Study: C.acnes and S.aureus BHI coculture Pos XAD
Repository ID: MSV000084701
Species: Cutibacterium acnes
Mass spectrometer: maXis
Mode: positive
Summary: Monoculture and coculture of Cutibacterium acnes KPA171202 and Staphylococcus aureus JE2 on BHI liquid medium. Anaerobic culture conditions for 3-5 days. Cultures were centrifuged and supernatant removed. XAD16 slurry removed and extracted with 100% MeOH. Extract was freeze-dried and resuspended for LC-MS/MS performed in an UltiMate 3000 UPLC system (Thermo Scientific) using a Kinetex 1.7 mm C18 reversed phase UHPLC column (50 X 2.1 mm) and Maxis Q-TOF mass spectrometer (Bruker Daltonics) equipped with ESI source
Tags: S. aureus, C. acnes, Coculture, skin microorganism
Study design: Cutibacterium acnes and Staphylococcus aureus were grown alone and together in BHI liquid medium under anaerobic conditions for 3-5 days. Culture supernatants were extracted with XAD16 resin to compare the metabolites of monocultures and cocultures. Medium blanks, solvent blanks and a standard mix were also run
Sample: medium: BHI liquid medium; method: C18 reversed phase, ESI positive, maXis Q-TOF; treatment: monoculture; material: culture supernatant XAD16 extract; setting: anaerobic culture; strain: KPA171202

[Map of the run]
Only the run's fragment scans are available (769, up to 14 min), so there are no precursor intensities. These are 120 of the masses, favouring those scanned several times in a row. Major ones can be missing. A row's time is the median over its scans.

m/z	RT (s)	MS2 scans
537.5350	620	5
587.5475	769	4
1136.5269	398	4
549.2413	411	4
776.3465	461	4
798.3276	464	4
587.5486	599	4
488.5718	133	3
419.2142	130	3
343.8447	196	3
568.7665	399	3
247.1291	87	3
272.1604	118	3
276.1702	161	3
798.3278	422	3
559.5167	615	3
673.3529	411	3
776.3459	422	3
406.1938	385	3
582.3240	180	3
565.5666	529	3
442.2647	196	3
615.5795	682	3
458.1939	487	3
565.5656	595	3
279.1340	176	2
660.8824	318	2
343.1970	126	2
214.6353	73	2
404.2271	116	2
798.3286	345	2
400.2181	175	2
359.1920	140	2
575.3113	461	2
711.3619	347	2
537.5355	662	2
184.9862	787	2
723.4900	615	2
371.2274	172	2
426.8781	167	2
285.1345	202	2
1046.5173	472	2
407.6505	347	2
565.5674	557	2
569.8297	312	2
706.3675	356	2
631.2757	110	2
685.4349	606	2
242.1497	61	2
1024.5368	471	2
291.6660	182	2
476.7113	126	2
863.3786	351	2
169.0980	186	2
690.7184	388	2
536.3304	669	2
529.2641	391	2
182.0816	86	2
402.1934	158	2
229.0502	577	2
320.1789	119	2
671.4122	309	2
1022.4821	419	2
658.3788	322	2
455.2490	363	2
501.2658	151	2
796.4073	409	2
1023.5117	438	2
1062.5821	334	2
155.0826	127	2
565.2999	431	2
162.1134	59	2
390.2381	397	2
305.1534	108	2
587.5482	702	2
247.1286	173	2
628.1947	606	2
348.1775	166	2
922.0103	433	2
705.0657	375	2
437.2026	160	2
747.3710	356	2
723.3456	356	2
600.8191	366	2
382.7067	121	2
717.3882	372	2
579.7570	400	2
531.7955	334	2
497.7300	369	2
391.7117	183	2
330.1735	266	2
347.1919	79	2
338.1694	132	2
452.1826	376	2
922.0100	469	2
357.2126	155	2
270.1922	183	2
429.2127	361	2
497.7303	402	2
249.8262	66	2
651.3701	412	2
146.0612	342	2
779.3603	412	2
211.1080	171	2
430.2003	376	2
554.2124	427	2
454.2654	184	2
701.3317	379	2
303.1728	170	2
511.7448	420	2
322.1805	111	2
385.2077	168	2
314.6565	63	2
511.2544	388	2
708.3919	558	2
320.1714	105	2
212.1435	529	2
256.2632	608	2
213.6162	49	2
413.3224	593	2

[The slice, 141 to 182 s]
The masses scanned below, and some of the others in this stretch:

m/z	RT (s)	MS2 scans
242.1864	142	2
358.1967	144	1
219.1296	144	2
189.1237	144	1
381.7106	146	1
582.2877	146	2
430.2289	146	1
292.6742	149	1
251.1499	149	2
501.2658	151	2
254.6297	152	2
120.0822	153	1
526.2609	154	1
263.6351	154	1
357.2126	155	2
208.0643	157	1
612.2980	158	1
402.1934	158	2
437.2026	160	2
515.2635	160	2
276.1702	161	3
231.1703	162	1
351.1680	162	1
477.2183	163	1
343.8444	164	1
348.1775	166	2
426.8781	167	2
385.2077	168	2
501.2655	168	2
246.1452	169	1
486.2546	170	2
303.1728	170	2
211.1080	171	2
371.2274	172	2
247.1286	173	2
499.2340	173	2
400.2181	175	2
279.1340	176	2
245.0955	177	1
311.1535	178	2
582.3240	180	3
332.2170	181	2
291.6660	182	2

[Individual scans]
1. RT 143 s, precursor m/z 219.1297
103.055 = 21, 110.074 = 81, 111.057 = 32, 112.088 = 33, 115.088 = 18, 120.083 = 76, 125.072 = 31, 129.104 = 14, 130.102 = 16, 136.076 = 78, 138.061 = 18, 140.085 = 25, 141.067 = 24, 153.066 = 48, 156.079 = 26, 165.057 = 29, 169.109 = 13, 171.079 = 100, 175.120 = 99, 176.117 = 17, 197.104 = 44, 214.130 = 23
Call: Unknown.

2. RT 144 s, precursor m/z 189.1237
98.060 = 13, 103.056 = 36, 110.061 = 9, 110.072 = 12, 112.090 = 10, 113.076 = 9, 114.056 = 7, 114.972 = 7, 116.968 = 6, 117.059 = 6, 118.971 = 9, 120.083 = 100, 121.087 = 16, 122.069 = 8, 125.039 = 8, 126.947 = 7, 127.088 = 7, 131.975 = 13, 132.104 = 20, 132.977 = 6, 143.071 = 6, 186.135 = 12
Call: Best ion formula, uncertain: C8H17N2O3+. A better scan would help confirm this. Some main peaks are unassigned, so the spectrum may be mixed.

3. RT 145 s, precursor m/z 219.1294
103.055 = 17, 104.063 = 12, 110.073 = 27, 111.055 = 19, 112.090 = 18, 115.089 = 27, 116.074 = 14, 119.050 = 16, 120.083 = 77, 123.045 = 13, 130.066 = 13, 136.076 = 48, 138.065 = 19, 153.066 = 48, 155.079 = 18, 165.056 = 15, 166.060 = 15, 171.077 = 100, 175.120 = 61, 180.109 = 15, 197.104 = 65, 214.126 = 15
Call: Unassigned.

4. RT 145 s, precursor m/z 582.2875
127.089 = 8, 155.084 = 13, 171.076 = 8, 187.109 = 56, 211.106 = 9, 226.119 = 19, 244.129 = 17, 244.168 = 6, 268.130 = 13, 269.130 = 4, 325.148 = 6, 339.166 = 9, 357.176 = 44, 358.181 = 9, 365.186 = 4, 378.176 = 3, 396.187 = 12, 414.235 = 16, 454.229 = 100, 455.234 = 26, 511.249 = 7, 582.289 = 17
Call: Ion C25H40N7O9+, likely [M+H]+ of C25H39N7O9; structure open. Estimated probability 0.76.
Candidates for C25H39N7O9 [M+H]+, with the chance of each:
  CC(N)C(=O)NCC(=O)N1CCCC1C(=O)N1CC(O)CC1C(=O)NCC(=O)N1CCCC1C(=O)NC(C)C(=O)O (in silico): 16%
  not listed: 84%
Fragment ions:
  171.076: C7H11N2O3+
  187.109: C11H13N3+•
  211.106: C10H15N2O3+
  244.168: C16H22NO+
  339.166: C15H23N4O5+
  357.176: C15H25N4O6+
  365.186: C22H25N2O3+
  396.187: C17H26N5O6+ (loss of C8H14N2O3)
  454.229: C20H32N5O7+ (loss of C5H8N2O2)
  511.249: C22H35N6O8+ (loss of C3H5NO)
  582.289: precursor

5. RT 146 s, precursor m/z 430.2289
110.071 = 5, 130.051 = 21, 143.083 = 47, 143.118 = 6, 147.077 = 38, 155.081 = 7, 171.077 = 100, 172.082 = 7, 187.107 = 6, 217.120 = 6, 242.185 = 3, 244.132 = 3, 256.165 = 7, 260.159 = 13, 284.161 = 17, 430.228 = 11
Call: Ion C18H32N5O7+, likely [M+H]+ of C18H31N5O7; structure open.

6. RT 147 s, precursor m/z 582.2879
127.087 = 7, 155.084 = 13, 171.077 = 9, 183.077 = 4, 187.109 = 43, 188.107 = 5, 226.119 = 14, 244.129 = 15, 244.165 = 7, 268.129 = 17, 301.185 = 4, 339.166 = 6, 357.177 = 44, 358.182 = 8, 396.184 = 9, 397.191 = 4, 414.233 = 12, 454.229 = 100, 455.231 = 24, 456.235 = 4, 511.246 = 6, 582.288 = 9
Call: Ion C25H40N7O9+, likely [M+H]+ of C25H39N7O9; structure open. Estimated probability 0.76.
Candidates for C25H39N7O9 [M+H]+, with the chance of each:
  CC(N)C(=O)NCC(=O)N1CCCC1C(=O)N1CC(O)CC1C(=O)NCC(=O)N1CCCC1C(=O)NC(C)C(=O)O (in silico): 16%
  not listed: 84%
Fragment ions:
  127.087: C6H11N2O+
  187.109: C11H13N3+•
  188.107: C12H14NO+
  226.119: C10H16N3O3+
  244.165: C11H22N3O3+
  301.185: C13H25N4O4+
  339.166: C15H23N4O5+
  357.177: C15H25N4O6+
  414.233: C18H32N5O6+ (loss of C7H8N2O3)
  454.229: C20H32N5O7+ (loss of C5H8N2O2)
  511.246: C22H35N6O8+ (loss of C3H5NO)
  582.288: precursor

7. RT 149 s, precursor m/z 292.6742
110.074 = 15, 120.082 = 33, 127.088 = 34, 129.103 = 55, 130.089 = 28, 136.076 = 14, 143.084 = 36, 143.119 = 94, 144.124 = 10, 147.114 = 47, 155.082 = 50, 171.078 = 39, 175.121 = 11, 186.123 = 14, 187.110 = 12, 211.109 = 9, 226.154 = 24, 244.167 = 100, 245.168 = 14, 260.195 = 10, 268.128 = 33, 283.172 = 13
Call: No annotation.

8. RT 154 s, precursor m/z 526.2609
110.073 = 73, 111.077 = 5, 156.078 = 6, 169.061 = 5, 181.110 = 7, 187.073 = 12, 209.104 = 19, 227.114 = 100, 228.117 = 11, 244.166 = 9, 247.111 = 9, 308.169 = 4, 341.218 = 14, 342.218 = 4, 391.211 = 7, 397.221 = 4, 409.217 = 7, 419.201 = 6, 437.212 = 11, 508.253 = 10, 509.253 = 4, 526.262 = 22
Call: Tentatively CC(C)CC(NC(=O)CNC(=O)C(N)CCC(=O)O)C(=O)NC(Cc1cnc[nH]1)C(=O)NC(C)C(=O)O or a related isomer (C22H35N7O8, [M+H]+). Estimated probability 0.52. Likely class: Polypeptides.
Candidates for C22H35N7O8 [M+H]+, with the chance of each:
  CC(C)CC(NC(=O)CNC(=O)C(N)CCC(=O)O)C(=O)NC(Cc1cnc[nH]1)C(=O)NC(C)C(=O)O: 24%
  CCC(C)C(NC(=O)CNC(=O)C(N)CCC(=O)O)C(=O)NC(Cc1cnc[nH]1)C(=O)NC(C)C(=O)O (in silico): 3%
  not listed: 73%
Fragment ions:
  169.061: C7H9N2O3+
  227.114: C9H15N4O3+
  409.217: C18H29N6O5+ (loss of C4H7NO3)
  419.201: C19H27N6O5+ (loss of C3H9NO3)
  437.212: C19H29N6O6+ (loss of C3H7NO2)
  526.262: precursor

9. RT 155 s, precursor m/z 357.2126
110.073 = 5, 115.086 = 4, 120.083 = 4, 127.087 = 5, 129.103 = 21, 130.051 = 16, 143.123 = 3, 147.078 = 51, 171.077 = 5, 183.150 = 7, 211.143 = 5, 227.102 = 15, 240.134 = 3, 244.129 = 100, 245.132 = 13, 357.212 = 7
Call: Tentatively Ile-Pro-Gln, CCC(C)C(N)C(=O)N1CCCC1C(=O)NC(CCC(N)=O)C(=O)O or a related isomer (C16H28N4O5, [M+H]+). Estimated probability 0.52.
Candidates for C16H28N4O5 [M+H]+, with the chance of each:
  Ile-Pro-Gln, CCC(C)C(N)C(=O)N1CCCC1C(=O)NC(CCC(N)=O)C(=O)O: 38%
  Leu-Pro-Gln, CC(C)CC(N)C(=O)N1CCCC1C(=O)NC(CCC(N)=O)C(=O)O: 20%
  not listed: 42%
Fragment ions:
  115.086: C5H11N2O+
  147.078: C8H9N3+•
  211.143: C11H19N2O2+ (loss of C5H10N2O3)
  227.102: C10H15N2O4+ (loss of C6H14N2O)
  244.129: C10H18N3O4+ (loss of C6H11NO)
  357.212: precursor

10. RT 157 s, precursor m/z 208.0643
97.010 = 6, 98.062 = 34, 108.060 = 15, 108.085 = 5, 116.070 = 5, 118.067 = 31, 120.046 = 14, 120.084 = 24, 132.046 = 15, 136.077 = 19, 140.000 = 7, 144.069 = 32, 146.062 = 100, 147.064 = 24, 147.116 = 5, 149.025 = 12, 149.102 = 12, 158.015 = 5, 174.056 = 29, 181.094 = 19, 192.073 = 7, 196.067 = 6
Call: The ion is C7H14NO4S+. A better scan would help confirm this.

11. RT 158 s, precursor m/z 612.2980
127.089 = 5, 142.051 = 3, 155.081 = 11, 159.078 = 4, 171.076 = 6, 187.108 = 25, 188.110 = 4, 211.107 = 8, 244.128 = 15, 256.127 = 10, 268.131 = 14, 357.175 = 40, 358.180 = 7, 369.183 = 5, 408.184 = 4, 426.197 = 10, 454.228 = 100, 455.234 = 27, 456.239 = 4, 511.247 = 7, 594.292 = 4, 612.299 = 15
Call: Best ion formula, uncertain: C26H42N7O10+. Estimated probability 0.68.
Fragment ions:
  155.081: C7H11N2O2+
  171.076: C7H11N2O3+
  187.108: C8H15N2O3+
  211.107: C10H15N2O3+
  426.197: C18H28N5O7+ (loss of C8H14N2O3)
  454.228: C20H32N5O7+ (loss of C6H10N2O3)
  511.247: C22H35N6O8+ (loss of C4H7NO2)
  612.299: precursor

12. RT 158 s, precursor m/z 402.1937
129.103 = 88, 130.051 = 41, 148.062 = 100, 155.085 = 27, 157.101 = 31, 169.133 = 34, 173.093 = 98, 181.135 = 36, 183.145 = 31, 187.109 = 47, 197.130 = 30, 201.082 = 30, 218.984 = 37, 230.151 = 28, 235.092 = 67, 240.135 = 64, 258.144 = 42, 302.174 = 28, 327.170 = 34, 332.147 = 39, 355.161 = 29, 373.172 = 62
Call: Fragments with one fitting formula: 157.101 C12H13+, 155.085 C12H11+.

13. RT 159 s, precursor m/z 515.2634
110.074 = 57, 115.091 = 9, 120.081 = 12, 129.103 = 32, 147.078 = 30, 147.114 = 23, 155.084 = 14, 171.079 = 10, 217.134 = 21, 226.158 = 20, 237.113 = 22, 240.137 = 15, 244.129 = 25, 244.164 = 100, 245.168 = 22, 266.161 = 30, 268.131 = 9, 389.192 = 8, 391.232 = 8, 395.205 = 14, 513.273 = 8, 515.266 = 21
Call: Fragments with one fitting formula: 155.084 C12H11+, 120.081 C8H10N+.

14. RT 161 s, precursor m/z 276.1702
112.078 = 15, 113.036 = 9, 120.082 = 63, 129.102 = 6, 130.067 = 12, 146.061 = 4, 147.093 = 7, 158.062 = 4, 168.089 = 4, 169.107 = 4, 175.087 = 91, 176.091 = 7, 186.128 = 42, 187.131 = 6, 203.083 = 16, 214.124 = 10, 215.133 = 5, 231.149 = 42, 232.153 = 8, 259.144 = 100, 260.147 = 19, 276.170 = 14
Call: Neutral losses: NH3 to 259.144, CH3NO to 231.149.

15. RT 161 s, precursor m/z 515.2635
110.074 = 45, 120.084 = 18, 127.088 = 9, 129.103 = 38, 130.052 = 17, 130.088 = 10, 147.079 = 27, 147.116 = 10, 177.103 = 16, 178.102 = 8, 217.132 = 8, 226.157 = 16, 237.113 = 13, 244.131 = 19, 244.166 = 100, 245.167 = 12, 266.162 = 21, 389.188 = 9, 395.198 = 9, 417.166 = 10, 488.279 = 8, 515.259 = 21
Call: Fragments with one fitting formula: 147.116 C11H15+, 129.103 C6H13N2O+.

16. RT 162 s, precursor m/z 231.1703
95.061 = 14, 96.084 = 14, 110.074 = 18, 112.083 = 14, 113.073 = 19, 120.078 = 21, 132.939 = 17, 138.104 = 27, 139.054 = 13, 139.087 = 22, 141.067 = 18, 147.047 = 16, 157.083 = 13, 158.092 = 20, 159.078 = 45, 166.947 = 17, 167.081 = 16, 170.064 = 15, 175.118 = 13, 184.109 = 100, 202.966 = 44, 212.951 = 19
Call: No annotation.

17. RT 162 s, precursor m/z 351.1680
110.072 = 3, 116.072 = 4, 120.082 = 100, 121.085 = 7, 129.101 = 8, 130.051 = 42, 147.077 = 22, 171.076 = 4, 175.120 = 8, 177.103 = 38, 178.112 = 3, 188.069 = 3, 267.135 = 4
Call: The ion is C16H23N4O5+.

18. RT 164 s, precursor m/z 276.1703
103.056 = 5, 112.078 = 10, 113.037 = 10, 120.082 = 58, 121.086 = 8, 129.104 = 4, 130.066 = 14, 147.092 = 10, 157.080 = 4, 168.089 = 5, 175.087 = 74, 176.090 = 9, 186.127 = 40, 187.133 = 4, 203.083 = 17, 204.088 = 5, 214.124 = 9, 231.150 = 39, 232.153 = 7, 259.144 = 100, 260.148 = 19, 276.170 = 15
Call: Neutral losses: NH3 to 259.144, CH3NO to 231.150. Fragments with one fitting formula: 113.037 C9H5+.

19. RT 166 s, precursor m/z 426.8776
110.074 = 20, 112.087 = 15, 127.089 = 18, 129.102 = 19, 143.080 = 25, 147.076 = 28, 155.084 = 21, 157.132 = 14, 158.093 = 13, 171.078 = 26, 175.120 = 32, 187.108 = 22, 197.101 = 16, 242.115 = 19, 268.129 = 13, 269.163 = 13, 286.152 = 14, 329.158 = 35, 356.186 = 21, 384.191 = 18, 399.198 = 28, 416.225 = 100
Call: Fragments with one fitting formula: 143.080 C6H11N2O2+.

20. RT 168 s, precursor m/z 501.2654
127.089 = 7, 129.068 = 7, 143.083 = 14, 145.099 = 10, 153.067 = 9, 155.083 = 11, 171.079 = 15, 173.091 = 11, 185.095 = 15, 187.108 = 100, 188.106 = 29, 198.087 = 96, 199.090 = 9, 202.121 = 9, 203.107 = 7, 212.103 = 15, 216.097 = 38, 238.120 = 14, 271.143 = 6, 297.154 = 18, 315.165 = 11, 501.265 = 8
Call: Best ion formula, uncertain: C21H37N6O8+. Estimated probability 0.55.
Fragment ions:
  129.068: C10H9+
  171.079: C12H11O+
  173.091: C7H13N2O3+
  185.095: C13H13O+
  187.108: C8H15N2O3+
  188.106: C12H14NO+
  198.087: C8H12N3O3+
  203.107: C13H15O2+
  212.103: C9H14N3O3+
  216.097: C8H14N3O4+
  271.143: C16H19N2O2+
  315.165: C13H23N4O5+ (loss of C8H14N2O3)
  501.265: precursor

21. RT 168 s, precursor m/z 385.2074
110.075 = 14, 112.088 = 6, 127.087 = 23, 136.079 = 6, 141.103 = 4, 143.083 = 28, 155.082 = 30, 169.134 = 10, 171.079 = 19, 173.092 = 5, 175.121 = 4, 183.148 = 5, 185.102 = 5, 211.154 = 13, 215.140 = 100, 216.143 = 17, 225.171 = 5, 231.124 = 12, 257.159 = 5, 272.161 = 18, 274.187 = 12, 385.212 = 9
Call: Best ion formula, uncertain: C17H29N4O6+. Estimated probability 0.56.
Fragment ions:
  141.103: C7H13N2O+
  155.082: C7H11N2O2+
  171.079: C10H9N3+•
  173.092: C7H13N2O3+
  175.121: C11H15N2+
  183.148: C10H19N2O+
  185.102: C7H13N4O2+
  211.154: C10H19N4O+ (loss of C7H10O5)
  215.140: C13H17N3+•
  225.171: C11H21N4O+ (loss of C6H8O5)
  231.124: C14H17NO2+•
  257.159: C11H21N4O3+ (loss of C6H8O3)

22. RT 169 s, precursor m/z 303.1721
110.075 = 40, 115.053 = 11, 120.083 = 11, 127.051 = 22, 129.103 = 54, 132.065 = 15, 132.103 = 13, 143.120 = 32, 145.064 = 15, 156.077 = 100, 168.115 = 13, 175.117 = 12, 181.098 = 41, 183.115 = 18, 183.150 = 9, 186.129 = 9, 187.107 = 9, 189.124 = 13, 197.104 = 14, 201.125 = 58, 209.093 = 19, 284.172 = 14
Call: Fragments with one fitting formula: 132.065 C5H10NO3+.

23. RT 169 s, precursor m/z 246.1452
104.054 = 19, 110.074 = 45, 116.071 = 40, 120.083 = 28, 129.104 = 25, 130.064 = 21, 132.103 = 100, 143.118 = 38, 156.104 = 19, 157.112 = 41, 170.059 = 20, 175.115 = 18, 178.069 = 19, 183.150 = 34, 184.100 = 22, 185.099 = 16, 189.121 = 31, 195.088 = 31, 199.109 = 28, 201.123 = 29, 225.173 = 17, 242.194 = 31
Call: Neutral losses: CH3NO to 201.123. Fragments with one fitting formula: 143.118 C7H15N2O+, 116.071 C5H10NO2+.

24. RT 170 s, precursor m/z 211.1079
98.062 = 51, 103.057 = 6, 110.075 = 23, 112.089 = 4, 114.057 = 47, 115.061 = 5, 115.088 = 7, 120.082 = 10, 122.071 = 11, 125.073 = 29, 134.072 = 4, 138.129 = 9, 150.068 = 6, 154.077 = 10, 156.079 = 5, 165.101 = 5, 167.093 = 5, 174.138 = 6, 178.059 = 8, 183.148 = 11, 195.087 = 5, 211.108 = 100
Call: Best ion formula, uncertain: C10H15N2O3+. A better scan would help confirm this. Some main peaks are unassigned, so the spectrum may be mixed.

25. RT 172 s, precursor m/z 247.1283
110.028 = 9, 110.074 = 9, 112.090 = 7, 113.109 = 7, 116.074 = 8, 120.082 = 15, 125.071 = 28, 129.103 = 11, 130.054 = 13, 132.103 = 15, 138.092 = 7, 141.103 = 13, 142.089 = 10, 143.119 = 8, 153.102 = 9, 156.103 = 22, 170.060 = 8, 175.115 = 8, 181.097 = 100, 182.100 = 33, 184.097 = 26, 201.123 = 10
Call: Tentatively aspartylleucine, CC(C)CC(NC(=O)C(N)CC(=O)O)C(=O)O or a related isomer (C10H18N2O5, [M+H]+). Estimated probability 0.51. Likely class: Carboxylic acids and derivatives. A better scan would help confirm this.
Fragment ions:
  125.071: C6H9N2O+ (loss of C4H10O4)
  138.092: C8H12NO+ (loss of C2H7NO4)
  153.102: C8H13N2O+ (loss of C2H6O4)
  181.097: C9H13N2O2+
  184.097: C9H14NO3+ (loss of CH5NO2)
  201.123: C9H17N2O3+ (loss of CH2O2)

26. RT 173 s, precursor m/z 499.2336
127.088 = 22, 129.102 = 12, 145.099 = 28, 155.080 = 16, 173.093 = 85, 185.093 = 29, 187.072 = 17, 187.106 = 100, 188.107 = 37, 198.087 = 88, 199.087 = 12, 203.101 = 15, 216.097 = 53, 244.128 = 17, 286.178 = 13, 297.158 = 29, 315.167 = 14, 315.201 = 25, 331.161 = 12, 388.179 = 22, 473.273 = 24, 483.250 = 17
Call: Fragments with one fitting formula: 129.102 C6H13N2O+.

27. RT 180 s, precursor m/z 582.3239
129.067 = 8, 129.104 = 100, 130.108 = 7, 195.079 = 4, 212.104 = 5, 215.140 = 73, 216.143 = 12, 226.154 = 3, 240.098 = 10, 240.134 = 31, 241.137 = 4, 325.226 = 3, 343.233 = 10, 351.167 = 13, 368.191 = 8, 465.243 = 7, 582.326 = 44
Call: Ion C26H44N7O8+, likely [M+H]+ of C26H43N7O8; structure open. Estimated probability 0.96. Likely class: Polypeptides.
Fragment ions:
  195.079: C14H11O+
  215.140: C13H17N3+•
  240.134: C11H18N3O3+
  343.233: C16H31N4O4+
  368.191: C16H26N5O5+
  465.243: C21H33N6O6+ (loss of C5H11NO2)
  582.326: precursor

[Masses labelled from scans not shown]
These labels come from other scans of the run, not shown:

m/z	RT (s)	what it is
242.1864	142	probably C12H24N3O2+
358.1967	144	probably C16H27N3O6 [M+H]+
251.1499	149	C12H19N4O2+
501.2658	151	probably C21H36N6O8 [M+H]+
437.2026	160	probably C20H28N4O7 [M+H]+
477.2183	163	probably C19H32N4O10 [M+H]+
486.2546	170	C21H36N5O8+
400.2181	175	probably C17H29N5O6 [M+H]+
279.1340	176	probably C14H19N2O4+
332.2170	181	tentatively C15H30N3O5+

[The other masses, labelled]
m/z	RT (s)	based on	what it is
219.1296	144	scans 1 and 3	unknown
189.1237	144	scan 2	tentatively C8H17N2O3+ (the spectrum may be mixed)
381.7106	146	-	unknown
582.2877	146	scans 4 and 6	probably C25H39N7O9 [M+H]+
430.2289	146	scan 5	probably C18H31N5O7 [M+H]+
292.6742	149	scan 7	unknown
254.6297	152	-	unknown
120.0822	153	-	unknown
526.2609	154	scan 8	tentatively CC(C)CC(NC(=O)CNC(=O)C(N)CCC(=O)O)C(=O)NC(Cc1cnc[nH]1)C(=O)NC(C)C(=O)O or an isomer, C22H35N7O8 [M+H]+
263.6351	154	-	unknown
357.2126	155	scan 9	tentatively Ile-Pro-Gln or an isomer, C16H28N4O5 [M+H]+
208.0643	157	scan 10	probably C7H14NO4S+
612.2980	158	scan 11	tentatively C26H42N7O10+
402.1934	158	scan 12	unknown
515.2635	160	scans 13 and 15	unknown
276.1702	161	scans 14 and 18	unknown
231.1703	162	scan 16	unknown
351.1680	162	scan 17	probably C16H23N4O5+
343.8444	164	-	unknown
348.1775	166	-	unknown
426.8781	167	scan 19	unknown
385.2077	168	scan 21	tentatively C17H29N4O6+
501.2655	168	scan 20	tentatively C21H37N6O8+
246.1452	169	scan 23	unknown
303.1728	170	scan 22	unknown
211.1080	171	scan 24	tentatively C10H15N2O3+ (the spectrum may be mixed)
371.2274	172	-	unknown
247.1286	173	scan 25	tentatively aspartylleucine or an isomer, C10H18N2O5 [M+H]+
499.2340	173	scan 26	unknown
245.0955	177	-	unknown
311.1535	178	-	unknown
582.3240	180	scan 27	probably C26H43N7O8 [M+H]+
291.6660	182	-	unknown